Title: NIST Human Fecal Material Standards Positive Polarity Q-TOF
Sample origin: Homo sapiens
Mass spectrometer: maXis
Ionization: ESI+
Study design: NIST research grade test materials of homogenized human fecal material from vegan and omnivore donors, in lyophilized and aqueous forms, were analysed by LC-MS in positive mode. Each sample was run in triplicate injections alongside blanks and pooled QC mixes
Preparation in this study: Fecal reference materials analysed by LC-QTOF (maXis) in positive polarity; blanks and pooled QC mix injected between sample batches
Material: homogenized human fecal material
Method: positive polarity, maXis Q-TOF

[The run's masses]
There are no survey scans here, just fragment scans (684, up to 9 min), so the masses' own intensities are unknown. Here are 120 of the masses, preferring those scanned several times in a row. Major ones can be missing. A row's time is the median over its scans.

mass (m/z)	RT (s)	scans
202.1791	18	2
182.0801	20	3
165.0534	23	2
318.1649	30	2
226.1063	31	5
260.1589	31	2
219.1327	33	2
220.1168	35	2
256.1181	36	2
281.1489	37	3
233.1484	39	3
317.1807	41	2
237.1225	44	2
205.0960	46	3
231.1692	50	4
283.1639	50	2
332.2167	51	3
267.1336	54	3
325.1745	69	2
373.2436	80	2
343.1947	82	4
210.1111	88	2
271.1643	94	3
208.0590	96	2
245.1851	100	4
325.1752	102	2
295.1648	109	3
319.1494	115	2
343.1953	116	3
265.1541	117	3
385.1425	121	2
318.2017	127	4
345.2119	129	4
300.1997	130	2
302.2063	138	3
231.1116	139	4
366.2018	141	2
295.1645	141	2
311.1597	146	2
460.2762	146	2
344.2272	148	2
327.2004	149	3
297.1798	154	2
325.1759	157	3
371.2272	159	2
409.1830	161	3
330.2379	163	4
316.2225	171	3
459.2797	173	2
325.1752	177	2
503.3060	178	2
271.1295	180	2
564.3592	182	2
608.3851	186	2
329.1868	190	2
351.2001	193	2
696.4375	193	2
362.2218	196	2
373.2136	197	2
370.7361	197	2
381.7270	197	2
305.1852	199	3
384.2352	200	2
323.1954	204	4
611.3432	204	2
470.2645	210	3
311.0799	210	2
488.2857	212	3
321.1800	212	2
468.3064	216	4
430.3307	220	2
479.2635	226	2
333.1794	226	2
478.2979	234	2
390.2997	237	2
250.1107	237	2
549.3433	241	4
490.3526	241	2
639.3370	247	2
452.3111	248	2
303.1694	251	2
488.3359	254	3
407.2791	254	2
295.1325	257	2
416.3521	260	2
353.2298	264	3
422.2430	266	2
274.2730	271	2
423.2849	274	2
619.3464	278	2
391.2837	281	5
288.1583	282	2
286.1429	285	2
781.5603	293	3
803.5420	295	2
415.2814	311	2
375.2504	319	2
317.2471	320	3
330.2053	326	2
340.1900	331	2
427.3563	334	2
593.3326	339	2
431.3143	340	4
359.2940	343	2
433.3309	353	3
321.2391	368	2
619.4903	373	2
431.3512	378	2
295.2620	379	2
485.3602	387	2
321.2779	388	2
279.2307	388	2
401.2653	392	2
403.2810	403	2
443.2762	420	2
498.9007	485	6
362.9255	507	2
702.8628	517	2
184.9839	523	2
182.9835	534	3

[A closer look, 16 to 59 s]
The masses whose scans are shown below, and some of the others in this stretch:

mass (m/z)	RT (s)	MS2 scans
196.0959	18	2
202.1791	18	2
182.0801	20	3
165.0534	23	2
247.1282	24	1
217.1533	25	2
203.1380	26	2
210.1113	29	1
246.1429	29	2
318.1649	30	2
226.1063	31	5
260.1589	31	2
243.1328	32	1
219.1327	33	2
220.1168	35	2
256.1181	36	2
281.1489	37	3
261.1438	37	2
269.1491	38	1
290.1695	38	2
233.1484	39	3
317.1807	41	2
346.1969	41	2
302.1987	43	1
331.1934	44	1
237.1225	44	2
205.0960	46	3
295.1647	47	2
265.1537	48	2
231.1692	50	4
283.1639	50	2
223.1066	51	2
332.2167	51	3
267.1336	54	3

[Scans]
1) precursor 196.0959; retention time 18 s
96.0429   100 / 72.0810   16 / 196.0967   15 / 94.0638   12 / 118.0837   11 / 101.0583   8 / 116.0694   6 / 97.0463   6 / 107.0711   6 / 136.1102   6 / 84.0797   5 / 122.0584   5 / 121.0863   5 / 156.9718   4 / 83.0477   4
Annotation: C10H14NO3+; most likely C10H13NO3 as [M+H]+. No structure assigned. Confidence 0.80.
Assigned peaks: 196.0967 = C10H14NO3+ precursor; 122.0584 = C7H8NO+ (loss of C3H6O2); 116.0694 = C5H10NO2+ (loss of C5H4O); 101.0583 = C5H9O2+ (loss of C5H5NO); 96.0429 = C5H6NO+ (loss of C5H8O2); 94.0638 = C6H8N+ (loss of C4H6O3); 84.0797 = C5H10N+ (loss of C5H4O3); 83.0477 = C5H7O+ (loss of C5H7NO2); 72.0810 = C4H10N+ (loss of C6H4O3)

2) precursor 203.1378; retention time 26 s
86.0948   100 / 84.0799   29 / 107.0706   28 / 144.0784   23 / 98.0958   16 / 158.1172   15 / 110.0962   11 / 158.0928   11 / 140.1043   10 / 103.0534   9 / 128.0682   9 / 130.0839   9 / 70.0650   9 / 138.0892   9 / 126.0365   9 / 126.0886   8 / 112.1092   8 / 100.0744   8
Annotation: C9H19N2O3+; most likely C9H18N2O3 as [M+H]+. No structure assigned. Confidence 0.71.
Assigned peaks: 140.1043 = C8H14NO+ (loss of CH5NO2); 138.0892 = C8H12NO+; 130.0839 = C6H12NO2+ (loss of C3H7NO); 128.0682 = C6H10NO2+ (loss of C3H9NO); 110.0962 = C7H12N+ (loss of C2H7NO3); 103.0534 = C8H7+; 100.0744 = C5H10NO+ (loss of C4H9NO2); 98.0958 = C6H12N+ (loss of C3H7NO3); 86.0948 = C5H12N+ (loss of C4H7NO3); 84.0799 = C5H10N+ (loss of C4H9NO3); 70.0650 = C4H8N+ (loss of C5H11NO3)

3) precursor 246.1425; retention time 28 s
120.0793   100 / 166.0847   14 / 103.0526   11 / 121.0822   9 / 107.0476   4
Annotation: C10H20N3O4+; most likely C10H19N3O4 as [M+H]+. No structure assigned. Confidence 0.93.
Assigned peaks: 166.0847 = C9H12NO2+; 120.0793 = C8H10N+; 107.0476 = C7H7O+; 103.0526 = C8H7+
Candidates for C10H19N3O4 [M+H]+, with the chance of each: Asn-Leu, CC(C)CC(NC(=O)C(N)CC(N)=O)C(=O)O 27%; something else 73%

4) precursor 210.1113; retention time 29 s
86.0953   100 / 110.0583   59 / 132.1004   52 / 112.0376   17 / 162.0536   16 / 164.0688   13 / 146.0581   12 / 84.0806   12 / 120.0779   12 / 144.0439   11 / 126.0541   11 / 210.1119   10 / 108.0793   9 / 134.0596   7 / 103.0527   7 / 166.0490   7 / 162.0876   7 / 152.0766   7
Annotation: Tentative composition C11H16NO3+. Confidence 0.82.
Assigned peaks: 210.1119 = C11H16NO3+ precursor; 166.0490 = C8H8NO3+ (loss of C3H8); 164.0688 = C9H10NO2+ (loss of C2H6O); 162.0536 = C9H8NO2+; 146.0581 = C9H8NO+; 144.0439 = C9H6NO+; 134.0596 = C8H8NO+ (loss of C3H8O2); 126.0541 = C6H8NO2+ (loss of C5H8O); 112.0376 = C5H6NO2+ (loss of C6H10O); 110.0583 = C6H8NO+ (loss of C5H8O2); 108.0793 = C7H10N+ (loss of C4H6O3); 103.0527 = C8H7+ (loss of C3H9NO3); 86.0953 = C5H12N+ (loss of C6H4O3); 84.0806 = C5H10N+ (loss of C6H6O3)

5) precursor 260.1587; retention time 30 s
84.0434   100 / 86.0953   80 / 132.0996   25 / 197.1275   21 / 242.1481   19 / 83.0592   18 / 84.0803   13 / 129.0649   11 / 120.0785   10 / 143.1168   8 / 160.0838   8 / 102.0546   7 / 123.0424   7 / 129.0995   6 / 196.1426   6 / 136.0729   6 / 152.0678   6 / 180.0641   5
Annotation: C11H22N3O4+; most likely C11H21N3O4 as [M+H]+. No structure assigned. Confidence 0.87. Class: Carboxylic acids and derivatives. A better scan would help confirm this.
Assigned peaks: 242.1481 = C11H20N3O3+ (loss of H2O); 197.1275 = C10H17N2O2+ (loss of CH5NO2); 196.1426 = C10H18N3O+ (loss of CH2O2 + H2O); 152.0678 = C8H10NO2+; 143.1168 = C7H15N2O+ (loss of C4H7NO3); 132.0996 = C6H14NO2+ (loss of C5H8N2O2); 129.0649 = C5H9N2O2+ (loss of C6H13NO2); 123.0424 = C7H7O2+; 120.0785 = C8H10N+; 102.0546 = C4H8NO2+ (loss of C7H14N2O2); 86.0953 = C5H12N+ (loss of C6H10N2O4); 84.0803 = C5H10N+ (loss of C6H12N2O4); 84.0434 = C4H6NO+ (loss of C7H16N2O3); 83.0592 = C4H7N2+ (loss of C7H15NO4)

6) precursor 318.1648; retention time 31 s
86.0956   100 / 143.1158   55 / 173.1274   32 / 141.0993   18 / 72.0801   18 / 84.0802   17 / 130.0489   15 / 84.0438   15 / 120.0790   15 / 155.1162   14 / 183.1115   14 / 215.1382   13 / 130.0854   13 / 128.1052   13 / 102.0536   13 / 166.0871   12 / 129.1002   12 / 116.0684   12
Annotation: C13H24N3O6+; most likely C13H23N3O6 as [M+H]+. No structure assigned. Confidence 0.96.
Assigned peaks: 215.1382 = C10H19N2O3+ (loss of C3H5NO3); 183.1115 = C9H15N2O2+ (loss of C4H9NO4); 173.1274 = C8H17N2O2+ (loss of C5H7NO4); 155.1162 = C8H15N2O+ (loss of C5H9NO5); 143.1158 = C7H15N2O+ (loss of C6H9NO5); 130.0854 = C6H12NO2+ (loss of C7H12N2O4); 130.0489 = C5H8NO3+ (loss of C8H16N2O3); 129.1002 = C6H13N2O+ (loss of C7H11NO5); 128.1052 = C7H14NO+ (loss of C6H10N2O5); 120.0790 = C8H10N+ (loss of C5H14N2O6); 116.0684 = C5H10NO2+; 102.0536 = C4H8NO2+; 86.0956 = C5H12N+; 84.0802 = C5H10N+; 84.0438 = C4H6NO+; 72.0801 = C4H10N+

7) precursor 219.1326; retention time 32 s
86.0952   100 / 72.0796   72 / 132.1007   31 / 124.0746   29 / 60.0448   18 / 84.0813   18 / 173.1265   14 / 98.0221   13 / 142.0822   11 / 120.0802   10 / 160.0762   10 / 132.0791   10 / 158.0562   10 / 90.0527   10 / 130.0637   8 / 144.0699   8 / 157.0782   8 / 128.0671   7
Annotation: C9H19N2O4+; most likely C9H18N2O4 as [M+H]+. No structure assigned. Confidence 0.99.
Assigned peaks: 173.1265 = C8H17N2O2+ (loss of CH2O2); 132.1007 = C6H14NO2+ (loss of C3H5NO2); 130.0637 = C9H8N+; 124.0746 = C7H10NO+; 120.0802 = C8H10N+; 98.0221 = C4H4NO2+; 90.0527 = C3H8NO2+ (loss of C6H11NO2); 86.0952 = C5H12N+ (loss of C4H7NO4); 72.0796 = C4H10N+ (loss of C5H9NO4); 60.0448 = C2H6NO+ (loss of C7H13NO3)
Candidates for C9H18N2O4 [M+H]+, with the chance of each: Serylleucine, CC(C)CC(NC(=O)C(N)CO)C(=O)O 10%; Ser-Ile, CCC(C)C(NC(=O)C(N)CO)C(=O)O 6%; something else 84%

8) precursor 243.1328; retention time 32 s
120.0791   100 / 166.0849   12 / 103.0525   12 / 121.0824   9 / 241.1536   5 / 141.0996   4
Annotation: Elutes with scan 5, and together they fit one molecule, C11H21N3O4, as [M+H]+ there and [M+H-NH3]+ here. The ion is then C11H19N2O4+.
Assigned peaks: 166.0849 = C9H12NO2+ (loss of C2H7NO2); 141.0996 = C7H13N2O+ (loss of C4H6O3); 120.0791 = C8H10N+ (loss of C3H9NO4); 103.0525 = C8H7+

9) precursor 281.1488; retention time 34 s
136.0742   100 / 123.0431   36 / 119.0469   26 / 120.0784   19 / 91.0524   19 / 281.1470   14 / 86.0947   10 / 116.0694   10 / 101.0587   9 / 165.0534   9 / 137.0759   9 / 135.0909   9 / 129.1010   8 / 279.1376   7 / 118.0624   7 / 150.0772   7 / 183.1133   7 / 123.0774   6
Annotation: [M+H]+ of C14H20N2O4; a weak lead is Tyrosyl-Valine, CC(C)C(NC(=O)C(N)Cc1ccc(O)cc1)C(=O)O or something close to it. Confidence 0.51.
Assigned peaks: 281.1470 = C14H21N2O4+ precursor; 165.0534 = C9H9O3+ (loss of C5H12N2O); 136.0742 = C8H10NO+ (loss of C6H11NO3); 135.0909 = C8H11N2+ (loss of C6H10O4); 129.1010 = C6H13N2O+ (loss of C8H8O3); 123.0431 = C7H7O2+ (loss of C7H14N2O2); 120.0784 = C8H10N+ (loss of C6H11NO4); 119.0469 = C8H7O+ (loss of C6H14N2O3); 116.0694 = C5H10NO2+ (loss of C9H11NO2); 101.0587 = C5H9O2+ (loss of C9H12N2O2); 91.0524 = C7H7+ (loss of C7H14N2O4); 86.0947 = C5H12N+ (loss of C9H9NO4)

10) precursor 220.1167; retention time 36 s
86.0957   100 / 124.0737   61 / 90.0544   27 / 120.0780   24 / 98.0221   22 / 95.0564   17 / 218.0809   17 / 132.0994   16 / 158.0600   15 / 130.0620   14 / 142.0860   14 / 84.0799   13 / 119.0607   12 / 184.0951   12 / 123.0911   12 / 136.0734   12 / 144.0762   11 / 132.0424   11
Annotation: [M+H]+ of C9H17NO5; best candidate, uncertain: pantothenic acid, CC(C)(CO)C(O)C(=O)NCCC(=O)O. Confidence 0.56.
Assigned peaks: 184.0951 = C9H14NO3+ (loss of 2 H2O); 142.0860 = C7H12NO2+ (loss of C2H6O3); 136.0734 = C8H10NO+; 132.0994 = C6H14NO2+ (loss of C3H4O3); 132.0424 = C8H6NO+; 124.0737 = C7H10NO+; 98.0221 = C4H4NO2+; 90.0544 = C3H8NO2+ (loss of C6H10O3); 86.0957 = C5H12N+ (loss of C4H6O5); 84.0799 = C5H10N+ (loss of C4H8O5)
Candidates for C9H17NO5 [M+H]+, with the chance of each: pantothenic acid, CC(C)(CO)C(O)C(=O)NCCC(=O)O 56%; 2-(2,3-dihydroxypropanoylamino)-3-methylpentanoic acid, CCC(C)C(NC(=O)C(O)CO)C(=O)O 4%; something else 40%

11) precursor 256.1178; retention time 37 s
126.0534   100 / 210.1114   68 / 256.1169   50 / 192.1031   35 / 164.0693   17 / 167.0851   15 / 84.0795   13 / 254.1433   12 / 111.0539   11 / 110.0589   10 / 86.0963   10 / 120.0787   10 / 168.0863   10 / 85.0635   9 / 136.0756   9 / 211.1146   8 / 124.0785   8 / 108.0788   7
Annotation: Tentative composition C12H18NO5+. Confidence 0.69.
Assigned peaks: 256.1169 = C12H18NO5+ precursor; 210.1114 = C11H16NO3+ (loss of CH2O2); 164.0693 = C9H10NO2+ (loss of C3H8O3); 136.0756 = C8H10NO+ (loss of C4H8O4); 126.0534 = C6H8NO2+ (loss of C6H10O3); 120.0787 = C8H10N+ (loss of C4H8O5); 110.0589 = C6H8NO+ (loss of C6H10O4); 108.0788 = C7H10N+ (loss of C5H8O5); 86.0963 = C5H12N+ (loss of C7H6O5); 85.0635 = C5H9O+ (loss of C7H9NO4); 84.0795 = C5H10N+ (loss of C7H8O5)

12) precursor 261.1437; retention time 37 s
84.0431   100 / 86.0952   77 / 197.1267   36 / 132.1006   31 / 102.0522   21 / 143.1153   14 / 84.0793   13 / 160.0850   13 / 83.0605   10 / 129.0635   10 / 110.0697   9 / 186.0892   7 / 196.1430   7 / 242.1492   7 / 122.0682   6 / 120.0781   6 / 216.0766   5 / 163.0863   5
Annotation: C11H21N2O5+; most likely C11H20N2O5 as [M+H]+. No structure assigned. Confidence 0.93. Class: Carboxylic acids and derivatives.
Assigned peaks: 197.1267 = C10H17N2O2+ (loss of CH2O2 + H2O); 143.1153 = C7H15N2O+ (loss of C4H6O4); 132.1006 = C6H14NO2+ (loss of C5H7NO3); 129.0635 = C5H9N2O2+ (loss of C6H12O3); 86.0952 = C5H12N+ (loss of C6H9NO5); 84.0793 = C5H10N+ (loss of C6H11NO5); 84.0431 = C4H6NO+ (loss of C7H15NO4); 83.0605 = C4H7N2+ (loss of C7H14O5)
Candidates for C11H20N2O5 [M+H]+, with the chance of each: glutamylisoleucine, CCC(C)C(NC(=O)C(N)CCC(=O)O)C(=O)O 43%; Glu-Leu, CC(C)CC(NC(=O)C(N)CCC(=O)O)C(=O)O 3%; gamma-Glu-Ile, CCC(C)C(NC(=O)CCC(N)C(=O)O)C(=O)O 3%; something else 51%

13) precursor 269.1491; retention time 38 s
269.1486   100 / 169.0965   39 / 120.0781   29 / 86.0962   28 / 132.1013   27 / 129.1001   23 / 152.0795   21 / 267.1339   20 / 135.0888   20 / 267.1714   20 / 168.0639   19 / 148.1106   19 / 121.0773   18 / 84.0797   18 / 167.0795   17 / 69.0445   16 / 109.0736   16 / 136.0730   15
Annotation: Tentative composition C13H21N2O4+. Confidence 0.54.
Assigned peaks: 269.1486 = C13H21N2O4+ precursor; 169.0965 = C8H13N2O2+ (loss of C5H8O2); 168.0639 = C8H10NO3+ (loss of C5H11NO); 167.0795 = C8H11N2O2+ (loss of C5H10O2); 148.1106 = C10H14N+ (loss of C3H7NO4); 136.0730 = C8H10NO+ (loss of C5H11NO3); 132.1013 = C6H14NO2+ (loss of C7H7NO2); 129.1001 = C6H13N2O+ (loss of C7H8O3); 109.0736 = C6H9N2+ (loss of C7H12O4); 86.0962 = C5H12N+ (loss of C8H9NO4); 84.0797 = C5H10N+ (loss of C8H11NO4); 69.0445 = C3H5N2+

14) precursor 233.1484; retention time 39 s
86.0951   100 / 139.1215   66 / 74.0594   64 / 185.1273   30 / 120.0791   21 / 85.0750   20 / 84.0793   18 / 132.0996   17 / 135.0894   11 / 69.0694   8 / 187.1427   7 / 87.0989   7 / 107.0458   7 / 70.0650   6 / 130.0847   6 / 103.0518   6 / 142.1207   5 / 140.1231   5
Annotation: C10H21N2O4+; most likely C10H20N2O4 as [M+H]+. No structure assigned. Confidence 0.97.
Assigned peaks: 187.1427 = C9H19N2O2+ (loss of CH2O2); 185.1273 = C9H17N2O2+ (loss of CH4O2); 142.1207 = C8H16NO+ (loss of C2H5NO3); 139.1215 = C8H15N2+ (loss of C2H6O4); 135.0894 = C8H11N2+; 132.0996 = C6H14NO2+ (loss of C4H7NO2); 130.0847 = C6H12NO2+ (loss of C4H9NO2); 120.0791 = C8H10N+; 103.0518 = C8H7+; 86.0951 = C5H12N+ (loss of C5H9NO4); 85.0750 = C4H9N2+ (loss of C6H12O4); 84.0793 = C5H10N+ (loss of C5H11NO4); 74.0594 = C3H8NO+ (loss of C7H13NO3); 70.0650 = C4H8N+ (loss of C6H13NO4); 69.0694 = C5H9+ (loss of C5H12N2O4)

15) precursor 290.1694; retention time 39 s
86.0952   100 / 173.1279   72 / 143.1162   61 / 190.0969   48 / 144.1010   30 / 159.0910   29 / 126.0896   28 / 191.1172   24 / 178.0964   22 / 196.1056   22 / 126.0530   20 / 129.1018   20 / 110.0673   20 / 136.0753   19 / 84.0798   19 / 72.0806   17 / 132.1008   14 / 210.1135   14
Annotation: Tentative composition C12H24N3O5+. Confidence 0.66.
Assigned peaks: 196.1056 = C9H14N3O2+; 191.1172 = C11H15N2O+; 190.0969 = C10H12N3O+; 178.0964 = C9H12N3O+; 173.1279 = C8H17N2O2+ (loss of C4H7NO3); 159.0910 = C10H11N2+; 144.1010 = C7H14NO2+ (loss of C5H10N2O3); 143.1162 = C7H15N2O+ (loss of C5H9NO4); 136.0753 = C8H10NO+; 132.1008 = C6H14NO2+ (loss of C6H10N2O3); 129.1018 = C6H13N2O+ (loss of C6H11NO4); 126.0896 = C7H12NO+ (loss of C5H12N2O4); 126.0530 = C6H8NO2+ (loss of C6H16N2O3); 86.0952 = C5H12N+; 84.0798 = C5H10N+; 72.0806 = C4H10N+
Candidates for C12H23N3O5 [M+H]+, with the chance of each: Gly-Ile-Thr, CCC(C)C(NC(=O)CN)C(=O)NC(C(=O)O)C(C)O 40%; Ala-Ser-Ile, CCC(C)C(NC(=O)C(CO)NC(=O)C(C)N)C(=O)O 3%; something else 57%

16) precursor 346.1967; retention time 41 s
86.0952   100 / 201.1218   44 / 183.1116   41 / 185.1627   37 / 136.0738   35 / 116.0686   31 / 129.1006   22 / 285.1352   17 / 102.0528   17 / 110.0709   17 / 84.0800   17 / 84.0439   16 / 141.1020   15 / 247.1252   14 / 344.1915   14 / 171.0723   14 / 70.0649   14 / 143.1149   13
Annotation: Tentative composition C15H28N3O6+. A better scan would help confirm this. Confidence 0.78.
Assigned peaks: 247.1252 = C10H19N2O5+ (loss of C5H9NO); 201.1218 = C9H17N2O3+ (loss of C6H11NO3); 185.1627 = C10H21N2O+ (loss of C5H7NO5); 183.1116 = C9H15N2O2+ (loss of C6H13NO4); 141.1020 = C7H13N2O+; 136.0738 = C8H10NO+; 129.1006 = C6H13N2O+; 116.0686 = C5H10NO2+; 110.0709 = C5H8N3+; 102.0528 = C4H8NO2+; 86.0952 = C5H12N+; 84.0800 = C5H10N+; 84.0439 = C4H6NO+; 70.0649 = C4H8N+
Candidates for C15H27N3O6 [M+H]+, with the chance of each: Leu-Asp-Val, CC(C)CC(N)C(=O)NC(CC(=O)O)C(=O)NC(C(=O)O)C(C)C 11%; Asp-Ile-Val, CCC(C)C(NC(=O)C(N)CC(=O)O)C(=O)NC(C(=O)O)C(C)C 9%; Asp-Leu-Val, CC(C)CC(NC(=O)C(N)CC(=O)O)C(=O)NC(C(=O)O)C(C)C 4%; Leu-Val-Asp, CC(C)CC(N)C(=O)NC(C(=O)NC(CC(=O)O)C(=O)O)C(C)C 4%; something else 72%

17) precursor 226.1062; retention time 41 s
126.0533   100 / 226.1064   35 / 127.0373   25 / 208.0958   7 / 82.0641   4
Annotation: Composition C11H16NO4+; not identified further. Confidence 1.00.
Assigned peaks: 226.1064 = C11H16NO4+ precursor; 208.0958 = C11H14NO3+ (loss of H2O); 127.0373 = C6H7O3+ (loss of C5H9NO); 126.0533 = C6H8NO2+ (loss of C5H8O2); 82.0641 = C5H8N+ (loss of C6H8O4)

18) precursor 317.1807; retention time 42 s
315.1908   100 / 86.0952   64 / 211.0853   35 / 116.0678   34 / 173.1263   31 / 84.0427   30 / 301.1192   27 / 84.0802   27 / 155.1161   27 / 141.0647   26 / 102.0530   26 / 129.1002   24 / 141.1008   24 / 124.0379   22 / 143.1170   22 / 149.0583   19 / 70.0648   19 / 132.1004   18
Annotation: C13H25N4O5+; most likely C13H24N4O5 as [M+H]+. No structure assigned. A better scan would help confirm this. Confidence 0.89.
Assigned peaks: 173.1263 = C8H17N2O2+ (loss of C5H8N2O3); 155.1161 = C8H15N2O+ (loss of C5H10N2O4); 149.0583 = C9H9O2+; 143.1170 = C7H15N2O+ (loss of C6H10N2O4); 141.1008 = C7H13N2O+ (loss of C6H12N2O4); 141.0647 = C6H9N2O2+ (loss of C7H16N2O3); 132.1004 = C6H14NO2+ (loss of C7H11N3O3); 129.1002 = C6H13N2O+ (loss of C7H12N2O4); 124.0379 = C6H6NO2+ (loss of C7H19N3O3); 102.0530 = C4H8NO2+; 86.0952 = C5H12N+; 84.0802 = C5H10N+; 84.0427 = C4H6NO+; 70.0648 = C4H8N+

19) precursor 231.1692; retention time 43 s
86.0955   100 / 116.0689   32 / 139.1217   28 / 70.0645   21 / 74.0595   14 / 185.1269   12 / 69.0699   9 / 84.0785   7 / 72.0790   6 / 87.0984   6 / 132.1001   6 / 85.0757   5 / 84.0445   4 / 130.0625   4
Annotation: [M+H]+ of C11H22N2O3; a weak lead is H-Ile-Val-OH, CCC(C)C(N)C(=O)NC(C(=O)O)C(C)C or something close to it. Confidence 0.55.
Assigned peaks: 185.1269 = C9H17N2O2+ (loss of C2H6O); 139.1217 = C8H15N2+ (loss of C3H8O3); 132.1001 = C6H14NO2+ (loss of C5H9NO); 116.0689 = C5H10NO2+ (loss of C6H13NO); 86.0955 = C5H12N+ (loss of C6H11NO3); 85.0757 = C4H9N2+ (loss of C7H14O3); 84.0785 = C5H10N+ (loss of C6H13NO3); 84.0445 = C4H6NO+ (loss of C7H17NO2); 74.0595 = C3H8NO+ (loss of C8H15NO2); 72.0790 = C4H10N+ (loss of C7H13NO3); 70.0645 = C4H8N+ (loss of C7H15NO3); 69.0699 = C5H9+ (loss of C6H14N2O3)
Candidates for C11H22N2O3 [M+H]+, with the chance of each: H-Ile-Val-OH, CCC(C)C(N)C(=O)NC(C(=O)O)C(C)C 11%; Leucylvaline, CC(C)CC(N)C(=O)NC(C(=O)O)C(C)C 9%; something else 80%

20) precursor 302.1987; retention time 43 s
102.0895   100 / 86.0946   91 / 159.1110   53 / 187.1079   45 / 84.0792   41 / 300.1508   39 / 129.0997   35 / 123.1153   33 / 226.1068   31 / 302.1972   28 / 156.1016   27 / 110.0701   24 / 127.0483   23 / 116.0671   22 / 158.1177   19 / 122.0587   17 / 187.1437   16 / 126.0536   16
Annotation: Fragments with one fitting formula: 123.1153 C9H15+, 86.0946 C5H12N+, 84.0792 C5H10N+. Often a marker: 86.0946 (leucine or isoleucine immonium), 84.0792 (lysine or pipecolate immonium); isomers are possible. Formula: undetermined. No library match.

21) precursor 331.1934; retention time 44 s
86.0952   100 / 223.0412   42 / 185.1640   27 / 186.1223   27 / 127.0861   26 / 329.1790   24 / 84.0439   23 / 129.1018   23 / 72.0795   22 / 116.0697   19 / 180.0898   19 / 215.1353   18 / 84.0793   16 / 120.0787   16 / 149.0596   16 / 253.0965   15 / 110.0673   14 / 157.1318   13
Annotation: Fragments with one fitting formula: 129.1018 C6H13N2O+, 127.0861 C6H11N2O+, 116.0697 C5H10NO2+, 86.0952 C5H12N+, 84.0793 C5H10N+, 84.0439 C4H6NO+, 72.0795 C4H10N+. Often a marker: 86.0952 (leucine or isoleucine immonium), 84.0793 (lysine or pipecolate immonium), 84.0439 (glutamate or glutamine fragment); isomers are possible. Formula: undetermined. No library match.

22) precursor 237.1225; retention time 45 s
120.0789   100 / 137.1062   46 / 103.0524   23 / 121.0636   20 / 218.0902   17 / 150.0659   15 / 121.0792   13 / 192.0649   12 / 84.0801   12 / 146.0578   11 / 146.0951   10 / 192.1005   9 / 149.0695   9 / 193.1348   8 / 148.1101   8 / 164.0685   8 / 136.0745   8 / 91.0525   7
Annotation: C12H17N2O3+; most likely C12H16N2O3 as [M+H]+. No structure assigned. Confidence 0.92.
Assigned peaks: 192.1005 = C11H14NO2+ (loss of CH3NO); 192.0649 = C10H10NO3+ (loss of C2H7N); 164.0685 = C9H10NO2+ (loss of C3H7NO); 149.0695 = C8H9N2O+ (loss of C4H8O2); 148.1101 = C10H14N+ (loss of C2H3NO3); 146.0951 = C10H12N+ (loss of C2H5NO3); 146.0578 = C9H8NO+ (loss of C3H9NO2); 137.1062 = C8H13N2+ (loss of C4H4O3); 136.0745 = C8H10NO+ (loss of C4H7NO2); 121.0636 = C8H9O+ (loss of C4H8N2O2); 120.0789 = C8H10N+ (loss of C4H7NO3); 103.0524 = C8H7+ (loss of C4H10N2O3); 91.0525 = C7H7+ (loss of C5H10N2O3); 84.0801 = C5H10N+ (loss of C7H7NO3)

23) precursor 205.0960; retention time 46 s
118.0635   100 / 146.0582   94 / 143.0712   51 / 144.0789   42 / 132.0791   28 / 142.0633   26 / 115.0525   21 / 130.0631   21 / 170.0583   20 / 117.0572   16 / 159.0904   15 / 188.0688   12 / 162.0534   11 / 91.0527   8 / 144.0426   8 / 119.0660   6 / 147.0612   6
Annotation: Putatively Tryptophan (C11H12N2O2, [M+H]+): NC(Cc1c[nH]c2ccccc12)C(=O)O.
Assigned peaks: 188.0688 = C11H10NO2+ (loss of NH3); 170.0583 = C11H8NO+ (loss of H2O + NH3); 159.0904 = C10H11N2+ tryptophan immonium; 146.0582 = C9H8NO+ (loss of C2H5NO); 144.0789 = C10H10N+ (loss of CH3NO2); 142.0633 = C10H8N+ (loss of CH5NO2); 132.0791 = C9H10N+ (loss of C2H3NO2); 130.0631 = C9H8N+ indolylmethyl (quinolinium); 118.0635 = C8H8N+ (loss of C3H5NO2); 115.0525 = C9H7+ (loss of C2H6N2O2); 91.0527 = C7H7+ (loss of C4H6N2O2)

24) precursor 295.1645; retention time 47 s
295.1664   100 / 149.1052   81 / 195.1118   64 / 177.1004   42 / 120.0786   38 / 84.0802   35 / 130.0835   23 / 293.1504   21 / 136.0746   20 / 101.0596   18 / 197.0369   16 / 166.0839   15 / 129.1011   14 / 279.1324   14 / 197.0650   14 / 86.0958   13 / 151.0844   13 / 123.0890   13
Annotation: Mass differences fit C6H10O4 to 149.1052. Fragments with one fitting formula: 101.0596 C5H9O2+, 86.0958 C5H12N+, 84.0802 C5H10N+. Often a marker: 86.0958 (leucine or isoleucine immonium), 84.0802 (lysine or pipecolate immonium); isomers are possible. Tentative formulas, best first: C15H23N2O4+ 0.39. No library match.

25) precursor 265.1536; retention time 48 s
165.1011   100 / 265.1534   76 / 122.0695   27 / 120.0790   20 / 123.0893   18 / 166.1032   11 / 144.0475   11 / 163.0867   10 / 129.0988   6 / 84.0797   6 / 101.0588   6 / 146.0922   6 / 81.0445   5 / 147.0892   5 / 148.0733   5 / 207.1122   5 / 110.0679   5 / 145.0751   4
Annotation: Fragments with one fitting formula: 84.0797 C5H10N+, 81.0445 C4H5N2+. Tentative formulas, best first: C14H21N2O3+ 0.36. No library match.

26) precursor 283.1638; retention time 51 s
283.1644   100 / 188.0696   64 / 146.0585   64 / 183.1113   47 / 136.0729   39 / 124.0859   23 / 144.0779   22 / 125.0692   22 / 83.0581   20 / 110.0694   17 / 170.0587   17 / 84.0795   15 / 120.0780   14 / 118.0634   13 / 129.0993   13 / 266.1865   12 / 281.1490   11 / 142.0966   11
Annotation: Tentative composition C14H23N2O4+. A better scan would help confirm this. Confidence 0.62.
Assigned peaks: 283.1644 = C14H23N2O4+ precursor; 188.0696 = C11H10NO2+; 183.1113 = C9H15N2O2+ (loss of C5H8O2); 170.0587 = C11H8NO+; 146.0585 = C9H8NO+; 125.0692 = C6H9N2O+ (loss of C8H14O3); 118.0634 = C8H8N+ (loss of C6H15NO4); 84.0795 = C5H10N+ (loss of C9H13NO4)

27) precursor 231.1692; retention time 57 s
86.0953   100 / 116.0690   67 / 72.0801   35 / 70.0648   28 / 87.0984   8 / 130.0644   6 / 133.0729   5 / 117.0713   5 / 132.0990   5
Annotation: [M+H]+ of C11H22N2O3; a weak lead is H-Ile-Val-OH, CCC(C)C(N)C(=O)NC(C(=O)O)C(C)C or something close to it. Confidence 0.59.
Assigned peaks: 116.0690 = C5H10NO2+ (loss of C6H13NO); 86.0953 = C5H12N+ (loss of C6H11NO3); 72.0801 = C4H10N+ (loss of C7H13NO3); 70.0648 = C4H8N+ (loss of C7H15NO3)
Candidates for C11H22N2O3 [M+H]+, with the chance of each: H-Ile-Val-OH, CCC(C)C(N)C(=O)NC(C(=O)O)C(C)C 11%; Leucylvaline, CC(C)CC(N)C(=O)NC(C(=O)O)C(C)C 9%; something else 80%

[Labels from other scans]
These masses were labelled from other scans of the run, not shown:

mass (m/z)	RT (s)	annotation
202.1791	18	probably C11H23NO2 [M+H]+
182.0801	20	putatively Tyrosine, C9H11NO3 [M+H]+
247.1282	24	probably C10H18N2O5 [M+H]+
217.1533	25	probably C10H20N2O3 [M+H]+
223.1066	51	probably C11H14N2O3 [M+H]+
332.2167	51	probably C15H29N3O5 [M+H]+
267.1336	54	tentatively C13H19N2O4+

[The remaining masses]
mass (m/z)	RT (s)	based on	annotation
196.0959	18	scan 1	probably C10H13NO3 [M+H]+
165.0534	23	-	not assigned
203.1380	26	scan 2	probably C9H18N2O3 [M+H]+
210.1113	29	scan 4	tentatively C11H16NO3+
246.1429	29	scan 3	probably C10H19N3O4 [M+H]+
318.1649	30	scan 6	probably C13H23N3O6 [M+H]+
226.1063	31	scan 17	C11H16NO4+
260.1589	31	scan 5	probably C11H21N3O4 [M+H]+
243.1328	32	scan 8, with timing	probably [M+H-NH3]+ of the molecule that gives 260.1589 (C11H21N3O4)
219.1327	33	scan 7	probably C9H18N2O4 [M+H]+
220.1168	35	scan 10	tentatively pantothenic acid, C9H17NO5 [M+H]+
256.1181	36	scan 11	tentatively C12H18NO5+
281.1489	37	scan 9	tentatively Tyrosyl-Valine or an isomer, C14H20N2O4 [M+H]+
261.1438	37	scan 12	probably C11H20N2O5 [M+H]+
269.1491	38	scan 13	tentatively C13H21N2O4+
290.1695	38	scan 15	tentatively C12H24N3O5+
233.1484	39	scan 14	probably C10H20N2O4 [M+H]+
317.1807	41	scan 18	probably C13H24N4O5 [M+H]+
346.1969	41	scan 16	tentatively C15H28N3O6+
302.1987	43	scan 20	not assigned
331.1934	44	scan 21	not assigned
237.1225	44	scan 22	probably C12H16N2O3 [M+H]+
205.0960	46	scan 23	putatively Tryptophan, C11H12N2O2 [M+H]+
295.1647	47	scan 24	not assigned
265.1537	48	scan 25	not assigned
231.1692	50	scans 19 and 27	tentatively H-Ile-Val-OH or an isomer, C11H22N2O3 [M+H]+
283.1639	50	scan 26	tentatively C14H23N2O4+

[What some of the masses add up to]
- At 31 s, 2 masses probably come from one molecule, C11H21N3O4: 260.1589 [M+H]+ and 243.1328 [M+H-NH3]+.